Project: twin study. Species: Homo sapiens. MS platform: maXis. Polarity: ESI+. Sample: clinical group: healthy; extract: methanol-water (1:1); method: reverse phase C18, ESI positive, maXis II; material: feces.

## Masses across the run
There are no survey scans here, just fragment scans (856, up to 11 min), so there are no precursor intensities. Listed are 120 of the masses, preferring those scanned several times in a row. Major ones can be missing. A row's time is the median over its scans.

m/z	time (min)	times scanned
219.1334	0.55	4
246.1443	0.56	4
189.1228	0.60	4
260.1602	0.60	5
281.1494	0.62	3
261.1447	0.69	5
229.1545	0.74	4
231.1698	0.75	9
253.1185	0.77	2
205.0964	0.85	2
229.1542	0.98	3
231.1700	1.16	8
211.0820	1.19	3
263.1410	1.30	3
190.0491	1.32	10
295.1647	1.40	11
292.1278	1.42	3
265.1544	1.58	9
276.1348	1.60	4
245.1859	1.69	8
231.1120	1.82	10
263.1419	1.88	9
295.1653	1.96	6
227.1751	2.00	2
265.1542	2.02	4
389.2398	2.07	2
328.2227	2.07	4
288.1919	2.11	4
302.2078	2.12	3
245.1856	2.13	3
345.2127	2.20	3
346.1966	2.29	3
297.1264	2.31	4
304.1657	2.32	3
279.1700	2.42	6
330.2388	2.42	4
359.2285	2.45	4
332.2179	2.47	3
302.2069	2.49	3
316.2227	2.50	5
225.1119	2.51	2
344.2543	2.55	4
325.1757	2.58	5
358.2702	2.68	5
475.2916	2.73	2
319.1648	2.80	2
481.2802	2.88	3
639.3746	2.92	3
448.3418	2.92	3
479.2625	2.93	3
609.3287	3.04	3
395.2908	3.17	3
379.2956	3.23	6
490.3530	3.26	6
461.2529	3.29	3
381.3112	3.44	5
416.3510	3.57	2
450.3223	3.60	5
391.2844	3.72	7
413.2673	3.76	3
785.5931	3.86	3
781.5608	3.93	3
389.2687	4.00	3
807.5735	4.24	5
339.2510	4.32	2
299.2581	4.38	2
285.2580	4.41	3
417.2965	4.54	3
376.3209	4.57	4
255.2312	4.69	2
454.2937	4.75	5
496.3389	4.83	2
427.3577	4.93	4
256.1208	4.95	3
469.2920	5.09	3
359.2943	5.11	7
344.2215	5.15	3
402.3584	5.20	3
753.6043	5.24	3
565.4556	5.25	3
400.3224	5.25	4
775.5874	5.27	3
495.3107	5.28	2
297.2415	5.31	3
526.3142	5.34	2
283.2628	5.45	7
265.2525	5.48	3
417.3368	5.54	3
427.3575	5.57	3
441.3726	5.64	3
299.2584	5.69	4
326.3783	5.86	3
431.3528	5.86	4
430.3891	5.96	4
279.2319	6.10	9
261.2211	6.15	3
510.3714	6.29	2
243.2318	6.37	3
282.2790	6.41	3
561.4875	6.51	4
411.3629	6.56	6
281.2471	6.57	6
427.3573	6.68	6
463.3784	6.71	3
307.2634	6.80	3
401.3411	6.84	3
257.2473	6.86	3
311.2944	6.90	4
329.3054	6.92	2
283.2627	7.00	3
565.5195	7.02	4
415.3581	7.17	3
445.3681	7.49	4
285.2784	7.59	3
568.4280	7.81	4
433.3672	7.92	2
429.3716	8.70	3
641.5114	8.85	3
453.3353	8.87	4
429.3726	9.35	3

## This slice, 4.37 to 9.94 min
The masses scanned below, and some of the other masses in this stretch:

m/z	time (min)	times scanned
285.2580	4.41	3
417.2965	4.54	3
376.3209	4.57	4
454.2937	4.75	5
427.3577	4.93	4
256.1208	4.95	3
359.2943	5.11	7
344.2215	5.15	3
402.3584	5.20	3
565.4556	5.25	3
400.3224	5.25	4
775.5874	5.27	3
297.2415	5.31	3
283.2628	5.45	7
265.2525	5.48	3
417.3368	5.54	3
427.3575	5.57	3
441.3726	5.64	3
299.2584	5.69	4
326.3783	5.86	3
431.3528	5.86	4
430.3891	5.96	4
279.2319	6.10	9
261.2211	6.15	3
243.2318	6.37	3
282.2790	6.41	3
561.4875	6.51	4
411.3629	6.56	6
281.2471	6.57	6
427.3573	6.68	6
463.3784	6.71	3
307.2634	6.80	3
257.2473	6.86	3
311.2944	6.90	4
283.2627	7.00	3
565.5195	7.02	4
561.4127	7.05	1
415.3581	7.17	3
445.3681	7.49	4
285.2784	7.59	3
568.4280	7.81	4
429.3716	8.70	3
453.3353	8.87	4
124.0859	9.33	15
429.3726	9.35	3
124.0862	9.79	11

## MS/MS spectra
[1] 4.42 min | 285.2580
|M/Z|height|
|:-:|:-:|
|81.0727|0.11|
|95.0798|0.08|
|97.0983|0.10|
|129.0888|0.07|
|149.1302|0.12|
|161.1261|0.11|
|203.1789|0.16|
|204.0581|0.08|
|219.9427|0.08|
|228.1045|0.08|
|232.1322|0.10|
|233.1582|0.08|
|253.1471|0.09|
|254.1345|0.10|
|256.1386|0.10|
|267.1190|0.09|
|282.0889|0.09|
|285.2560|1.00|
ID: Tentative composition C21H33+. A better scan would help confirm this.

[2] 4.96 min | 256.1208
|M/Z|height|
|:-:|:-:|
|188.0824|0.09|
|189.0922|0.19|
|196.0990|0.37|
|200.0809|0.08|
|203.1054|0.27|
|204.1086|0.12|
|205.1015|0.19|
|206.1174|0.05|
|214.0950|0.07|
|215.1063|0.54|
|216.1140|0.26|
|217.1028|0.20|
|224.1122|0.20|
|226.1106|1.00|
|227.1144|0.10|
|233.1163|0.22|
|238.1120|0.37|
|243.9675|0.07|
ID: Mass differences fit CH2O to 226.1106, C2H4O2 to 196.0990. No formula scored well. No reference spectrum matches.

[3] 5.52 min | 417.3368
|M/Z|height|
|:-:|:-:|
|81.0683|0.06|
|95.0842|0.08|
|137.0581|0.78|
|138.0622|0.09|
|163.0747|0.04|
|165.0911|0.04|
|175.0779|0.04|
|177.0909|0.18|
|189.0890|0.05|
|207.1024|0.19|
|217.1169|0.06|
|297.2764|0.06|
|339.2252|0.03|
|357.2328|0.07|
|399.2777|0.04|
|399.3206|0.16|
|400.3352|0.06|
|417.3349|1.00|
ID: Assigned ions: 297.2764 C19H37O2+, 189.0890 C12H13O2+, 177.0909 C11H13O2+, 165.0911 C10H13O2+, 137.0581 C8H9O2+, 95.0842 C7H11+. The ion is C27H45O3+. (p = 0.97)

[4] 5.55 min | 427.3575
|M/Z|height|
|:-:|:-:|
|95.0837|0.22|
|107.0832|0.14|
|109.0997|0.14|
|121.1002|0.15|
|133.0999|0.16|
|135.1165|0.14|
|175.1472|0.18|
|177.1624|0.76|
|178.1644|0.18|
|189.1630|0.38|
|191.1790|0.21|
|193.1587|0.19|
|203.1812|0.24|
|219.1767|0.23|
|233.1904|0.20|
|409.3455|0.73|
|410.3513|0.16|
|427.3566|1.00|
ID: Fragment formulas: 409.3455 C29H45O+, 189.1630 C14H21+, 177.1624 C13H21+. The ion is C29H47O2+. (p = 1.00)

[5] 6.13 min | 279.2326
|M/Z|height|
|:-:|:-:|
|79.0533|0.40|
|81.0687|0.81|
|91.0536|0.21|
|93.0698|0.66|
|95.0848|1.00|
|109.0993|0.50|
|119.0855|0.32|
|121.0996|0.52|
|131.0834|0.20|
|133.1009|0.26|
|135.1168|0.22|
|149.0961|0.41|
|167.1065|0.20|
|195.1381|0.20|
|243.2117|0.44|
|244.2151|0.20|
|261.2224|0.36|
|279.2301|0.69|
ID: Peaks explained: 149.0961 C10H13O+, 121.0996 C9H13+, 95.0848 C7H11+, 93.0698 C7H9+, 81.0687 C6H9+, 79.0533 C6H7+. The ion is C18H31O2+. (p = 1.00)

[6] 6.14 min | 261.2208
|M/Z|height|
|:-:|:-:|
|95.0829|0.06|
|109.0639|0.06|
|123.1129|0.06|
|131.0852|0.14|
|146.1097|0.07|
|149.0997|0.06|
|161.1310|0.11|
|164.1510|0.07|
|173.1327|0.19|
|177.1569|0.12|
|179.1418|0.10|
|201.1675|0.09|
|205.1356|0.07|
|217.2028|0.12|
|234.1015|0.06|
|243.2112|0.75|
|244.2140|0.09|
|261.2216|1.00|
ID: The ion is C18H29O+. (p = 1.00)

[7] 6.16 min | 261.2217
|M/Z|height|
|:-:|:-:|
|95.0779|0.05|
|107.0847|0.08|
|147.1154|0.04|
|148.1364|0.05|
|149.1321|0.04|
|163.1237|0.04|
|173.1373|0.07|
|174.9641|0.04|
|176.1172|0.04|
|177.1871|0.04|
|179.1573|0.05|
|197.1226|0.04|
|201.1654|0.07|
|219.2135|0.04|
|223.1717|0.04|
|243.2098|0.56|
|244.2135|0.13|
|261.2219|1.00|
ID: Mass differences fit H2O to 243.2098. Assigned product ions: 243.2098 C18H27+, 147.1154 C11H15+, 107.0847 C8H11+. Ion C18H29O+, likely [M+H]+ of C18H28O; structure open. (p = 0.76)

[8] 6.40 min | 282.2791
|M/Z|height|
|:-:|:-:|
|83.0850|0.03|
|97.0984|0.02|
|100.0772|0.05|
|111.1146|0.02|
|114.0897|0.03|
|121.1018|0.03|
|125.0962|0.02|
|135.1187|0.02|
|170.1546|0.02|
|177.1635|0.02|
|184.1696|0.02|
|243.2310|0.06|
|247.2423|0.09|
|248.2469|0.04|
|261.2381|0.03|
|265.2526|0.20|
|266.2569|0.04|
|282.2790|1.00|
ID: Peaks explained: 265.2526 C18H33O+, 247.2423 C18H31+. The ion is C18H36NO+. (p = 0.99)

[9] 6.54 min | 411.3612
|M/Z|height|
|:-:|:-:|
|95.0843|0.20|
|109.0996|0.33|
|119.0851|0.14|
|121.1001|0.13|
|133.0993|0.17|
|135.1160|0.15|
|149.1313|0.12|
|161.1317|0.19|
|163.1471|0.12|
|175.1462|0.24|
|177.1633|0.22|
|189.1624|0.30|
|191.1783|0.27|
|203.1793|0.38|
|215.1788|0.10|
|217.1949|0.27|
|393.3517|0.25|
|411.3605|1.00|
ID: Peaks explained: 203.1793 C15H23+, 109.0996 C8H13+. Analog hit: Oleanolic acid | CC1(C)CCC2(C(=O)O)CCC3(C)C(=CCC4C5(C)CCC(O)C(C)(C)C5CCC43C)C2C1 | [M+H-H2O]+ | delta -27.9949 | -CO. That gives C29H47O+. The formula is firmer than the structure.

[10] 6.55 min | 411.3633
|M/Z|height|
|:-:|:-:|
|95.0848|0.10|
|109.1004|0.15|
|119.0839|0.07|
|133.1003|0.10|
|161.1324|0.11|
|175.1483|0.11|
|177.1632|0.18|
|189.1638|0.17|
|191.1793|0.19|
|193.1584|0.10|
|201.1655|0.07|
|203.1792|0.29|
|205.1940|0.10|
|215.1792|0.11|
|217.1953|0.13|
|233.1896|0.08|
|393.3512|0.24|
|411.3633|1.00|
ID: Assigned ions: 393.3512 C29H45+, 203.1792 C15H23+, 191.1793 C14H23+. The ion is C29H47O+. (p = 1.00)

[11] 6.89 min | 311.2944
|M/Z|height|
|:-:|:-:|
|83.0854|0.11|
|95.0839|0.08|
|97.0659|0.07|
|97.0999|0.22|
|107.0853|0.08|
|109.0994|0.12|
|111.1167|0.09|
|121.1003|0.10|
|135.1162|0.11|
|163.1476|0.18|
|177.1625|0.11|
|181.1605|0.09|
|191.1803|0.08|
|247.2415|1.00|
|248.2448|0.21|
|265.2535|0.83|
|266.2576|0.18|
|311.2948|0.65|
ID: Peaks explained: 247.2415 C18H31+, 163.1476 C12H19+, 135.1162 C10H15+, 97.0999 C7H13+. Ion C20H39O2+, likely [M+H]+ of C20H38O2; structure open. (p = 0.97) Likely class: Fatty Acyls.

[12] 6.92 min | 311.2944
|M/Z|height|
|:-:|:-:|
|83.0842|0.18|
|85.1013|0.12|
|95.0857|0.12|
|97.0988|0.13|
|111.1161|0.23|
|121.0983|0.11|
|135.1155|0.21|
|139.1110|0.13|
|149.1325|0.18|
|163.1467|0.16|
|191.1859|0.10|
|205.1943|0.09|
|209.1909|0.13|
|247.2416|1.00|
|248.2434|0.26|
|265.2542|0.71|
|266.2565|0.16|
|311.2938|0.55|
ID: Fragments: 247.2416 C18H31+, 135.1155 C10H15+, 111.1161 C8H15+. Ion C20H39O2+, likely [M+H]+ of C20H38O2; structure open. (p = 0.96) Likely class: Fatty Acyls.

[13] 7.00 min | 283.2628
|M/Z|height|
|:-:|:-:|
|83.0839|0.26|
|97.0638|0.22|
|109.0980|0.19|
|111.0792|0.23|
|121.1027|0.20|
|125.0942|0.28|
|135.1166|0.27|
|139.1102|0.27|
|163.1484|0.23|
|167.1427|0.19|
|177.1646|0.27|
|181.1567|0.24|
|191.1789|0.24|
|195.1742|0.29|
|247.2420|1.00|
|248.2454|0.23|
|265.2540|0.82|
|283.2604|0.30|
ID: The ion is C18H35O2+. May be an in-source fragment. (p = 1.00)

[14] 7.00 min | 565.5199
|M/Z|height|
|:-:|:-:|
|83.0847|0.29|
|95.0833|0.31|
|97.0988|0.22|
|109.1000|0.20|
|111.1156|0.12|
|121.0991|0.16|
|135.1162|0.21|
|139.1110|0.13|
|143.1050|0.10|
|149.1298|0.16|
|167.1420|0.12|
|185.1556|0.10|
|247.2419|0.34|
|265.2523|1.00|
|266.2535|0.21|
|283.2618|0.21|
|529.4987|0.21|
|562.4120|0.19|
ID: Assigned product ions: 529.4987 C36H65O2+, 283.2618 C18H35O2+, 265.2523 C18H33O+, 247.2419 C18H31+, 135.1162 C10H15+, 83.0847 C6H11+. The ion is C36H69O4+. (p = 1.00)

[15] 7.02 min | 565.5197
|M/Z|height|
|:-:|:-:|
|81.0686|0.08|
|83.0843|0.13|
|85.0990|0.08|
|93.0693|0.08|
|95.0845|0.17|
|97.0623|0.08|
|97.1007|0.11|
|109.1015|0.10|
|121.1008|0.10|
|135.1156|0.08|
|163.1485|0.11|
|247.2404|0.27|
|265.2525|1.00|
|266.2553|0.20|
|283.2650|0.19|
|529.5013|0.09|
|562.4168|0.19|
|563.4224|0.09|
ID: Assigned product ions: 265.2525 C18H33O+, 247.2404 C18H31+, 121.1008 C9H13+, 97.1007 C7H13+, 95.0845 C7H11+, 83.0843 C6H11+. The ion is C36H69O4+. (p = 1.00) Likely class: Fatty Acyls.

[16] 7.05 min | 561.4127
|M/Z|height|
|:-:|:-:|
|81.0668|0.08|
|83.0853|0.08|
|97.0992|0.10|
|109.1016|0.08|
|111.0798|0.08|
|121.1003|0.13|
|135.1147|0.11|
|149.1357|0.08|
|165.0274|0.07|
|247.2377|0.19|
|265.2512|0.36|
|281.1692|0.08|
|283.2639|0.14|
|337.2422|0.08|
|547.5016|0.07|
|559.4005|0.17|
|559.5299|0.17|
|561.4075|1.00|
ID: Fragments with one fitting formula: 121.1003 C9H13+, 109.1016 C8H13+, 83.0853 C6H11+. No formula scored well. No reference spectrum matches.

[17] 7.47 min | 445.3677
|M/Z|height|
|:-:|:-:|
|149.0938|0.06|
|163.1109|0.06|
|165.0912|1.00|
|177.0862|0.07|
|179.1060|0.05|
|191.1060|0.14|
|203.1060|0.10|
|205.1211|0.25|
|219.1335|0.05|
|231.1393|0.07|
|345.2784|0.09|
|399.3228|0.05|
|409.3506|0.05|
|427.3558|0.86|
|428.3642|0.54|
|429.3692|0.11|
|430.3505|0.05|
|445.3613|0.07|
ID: Peaks explained: 427.3558 C29H47O2+, 165.0912 C10H13O2+. The ion is C29H49O3+. (p = 1.00) Likely class: Prenol lipids.

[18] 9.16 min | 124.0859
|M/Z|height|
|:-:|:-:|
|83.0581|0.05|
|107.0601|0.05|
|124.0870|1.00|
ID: The ion is C6H10N3+. (p = 0.99) Likely class: Diazines.

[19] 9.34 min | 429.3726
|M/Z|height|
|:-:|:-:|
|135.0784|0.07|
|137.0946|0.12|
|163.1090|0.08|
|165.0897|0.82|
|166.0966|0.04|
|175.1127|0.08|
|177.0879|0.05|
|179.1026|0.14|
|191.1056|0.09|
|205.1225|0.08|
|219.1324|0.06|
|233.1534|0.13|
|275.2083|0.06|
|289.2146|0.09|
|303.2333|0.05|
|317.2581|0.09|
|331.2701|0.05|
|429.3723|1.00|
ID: The ion is C29H49O2+. (p = 0.98)

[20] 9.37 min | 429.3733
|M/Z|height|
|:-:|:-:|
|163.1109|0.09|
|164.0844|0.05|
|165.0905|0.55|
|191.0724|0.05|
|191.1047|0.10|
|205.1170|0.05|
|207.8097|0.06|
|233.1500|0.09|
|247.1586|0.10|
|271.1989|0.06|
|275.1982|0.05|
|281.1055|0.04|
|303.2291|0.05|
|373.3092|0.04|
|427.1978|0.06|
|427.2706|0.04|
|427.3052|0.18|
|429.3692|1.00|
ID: Assigned ions: 191.1047 C12H15O2+, 165.0905 C10H13O2+, 163.1109 C11H15O+. The ion is C29H49O2+. (p = 0.97)

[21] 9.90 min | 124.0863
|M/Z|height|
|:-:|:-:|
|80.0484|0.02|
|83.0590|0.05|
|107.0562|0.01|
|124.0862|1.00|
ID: Assigned ions: 83.0590 C4H7N2+, 80.0484 C5H6N+. The ion is C6H10N3+. (p = 1.00)

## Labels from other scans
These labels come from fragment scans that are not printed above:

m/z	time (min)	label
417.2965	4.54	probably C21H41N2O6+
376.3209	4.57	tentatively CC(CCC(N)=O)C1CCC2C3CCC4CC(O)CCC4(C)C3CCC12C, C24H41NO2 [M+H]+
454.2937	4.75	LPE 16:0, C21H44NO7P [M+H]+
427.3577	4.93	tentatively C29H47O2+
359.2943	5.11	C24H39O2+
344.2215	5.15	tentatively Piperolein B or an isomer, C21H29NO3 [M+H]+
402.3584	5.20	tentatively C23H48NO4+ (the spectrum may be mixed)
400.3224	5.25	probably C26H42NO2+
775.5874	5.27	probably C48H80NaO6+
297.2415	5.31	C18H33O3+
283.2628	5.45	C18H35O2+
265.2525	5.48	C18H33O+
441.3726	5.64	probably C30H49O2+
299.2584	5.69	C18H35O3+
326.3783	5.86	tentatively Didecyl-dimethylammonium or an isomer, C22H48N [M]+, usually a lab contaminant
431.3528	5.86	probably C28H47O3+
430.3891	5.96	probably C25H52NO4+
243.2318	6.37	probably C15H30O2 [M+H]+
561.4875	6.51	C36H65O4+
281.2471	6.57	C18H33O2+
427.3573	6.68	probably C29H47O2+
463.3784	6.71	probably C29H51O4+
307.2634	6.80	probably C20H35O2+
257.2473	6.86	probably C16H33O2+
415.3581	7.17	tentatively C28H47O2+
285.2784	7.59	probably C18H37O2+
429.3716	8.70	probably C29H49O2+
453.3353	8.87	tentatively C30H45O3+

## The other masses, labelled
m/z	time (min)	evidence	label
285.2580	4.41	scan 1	tentatively C21H33+
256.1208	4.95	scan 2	unassigned
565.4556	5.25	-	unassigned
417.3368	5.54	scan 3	C27H45O3+
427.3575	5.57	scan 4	C29H47O2+
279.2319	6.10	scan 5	C18H31O2+
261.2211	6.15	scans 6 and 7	probably C18H28O [M+H]+
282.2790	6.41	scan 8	C18H36NO+
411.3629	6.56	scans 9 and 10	C29H47O+
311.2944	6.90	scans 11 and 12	probably C20H38O2 [M+H]+
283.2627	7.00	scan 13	C18H35O2+
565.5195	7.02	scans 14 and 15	C36H69O4+
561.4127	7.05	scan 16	unassigned
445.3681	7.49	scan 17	C29H49O3+
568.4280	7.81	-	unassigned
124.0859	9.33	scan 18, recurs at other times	C6H10N3+ (perhaps background, or a peak's tail)
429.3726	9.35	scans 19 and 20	C29H49O2+
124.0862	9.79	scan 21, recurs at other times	C6H10N3+ (perhaps background, or a peak's tail)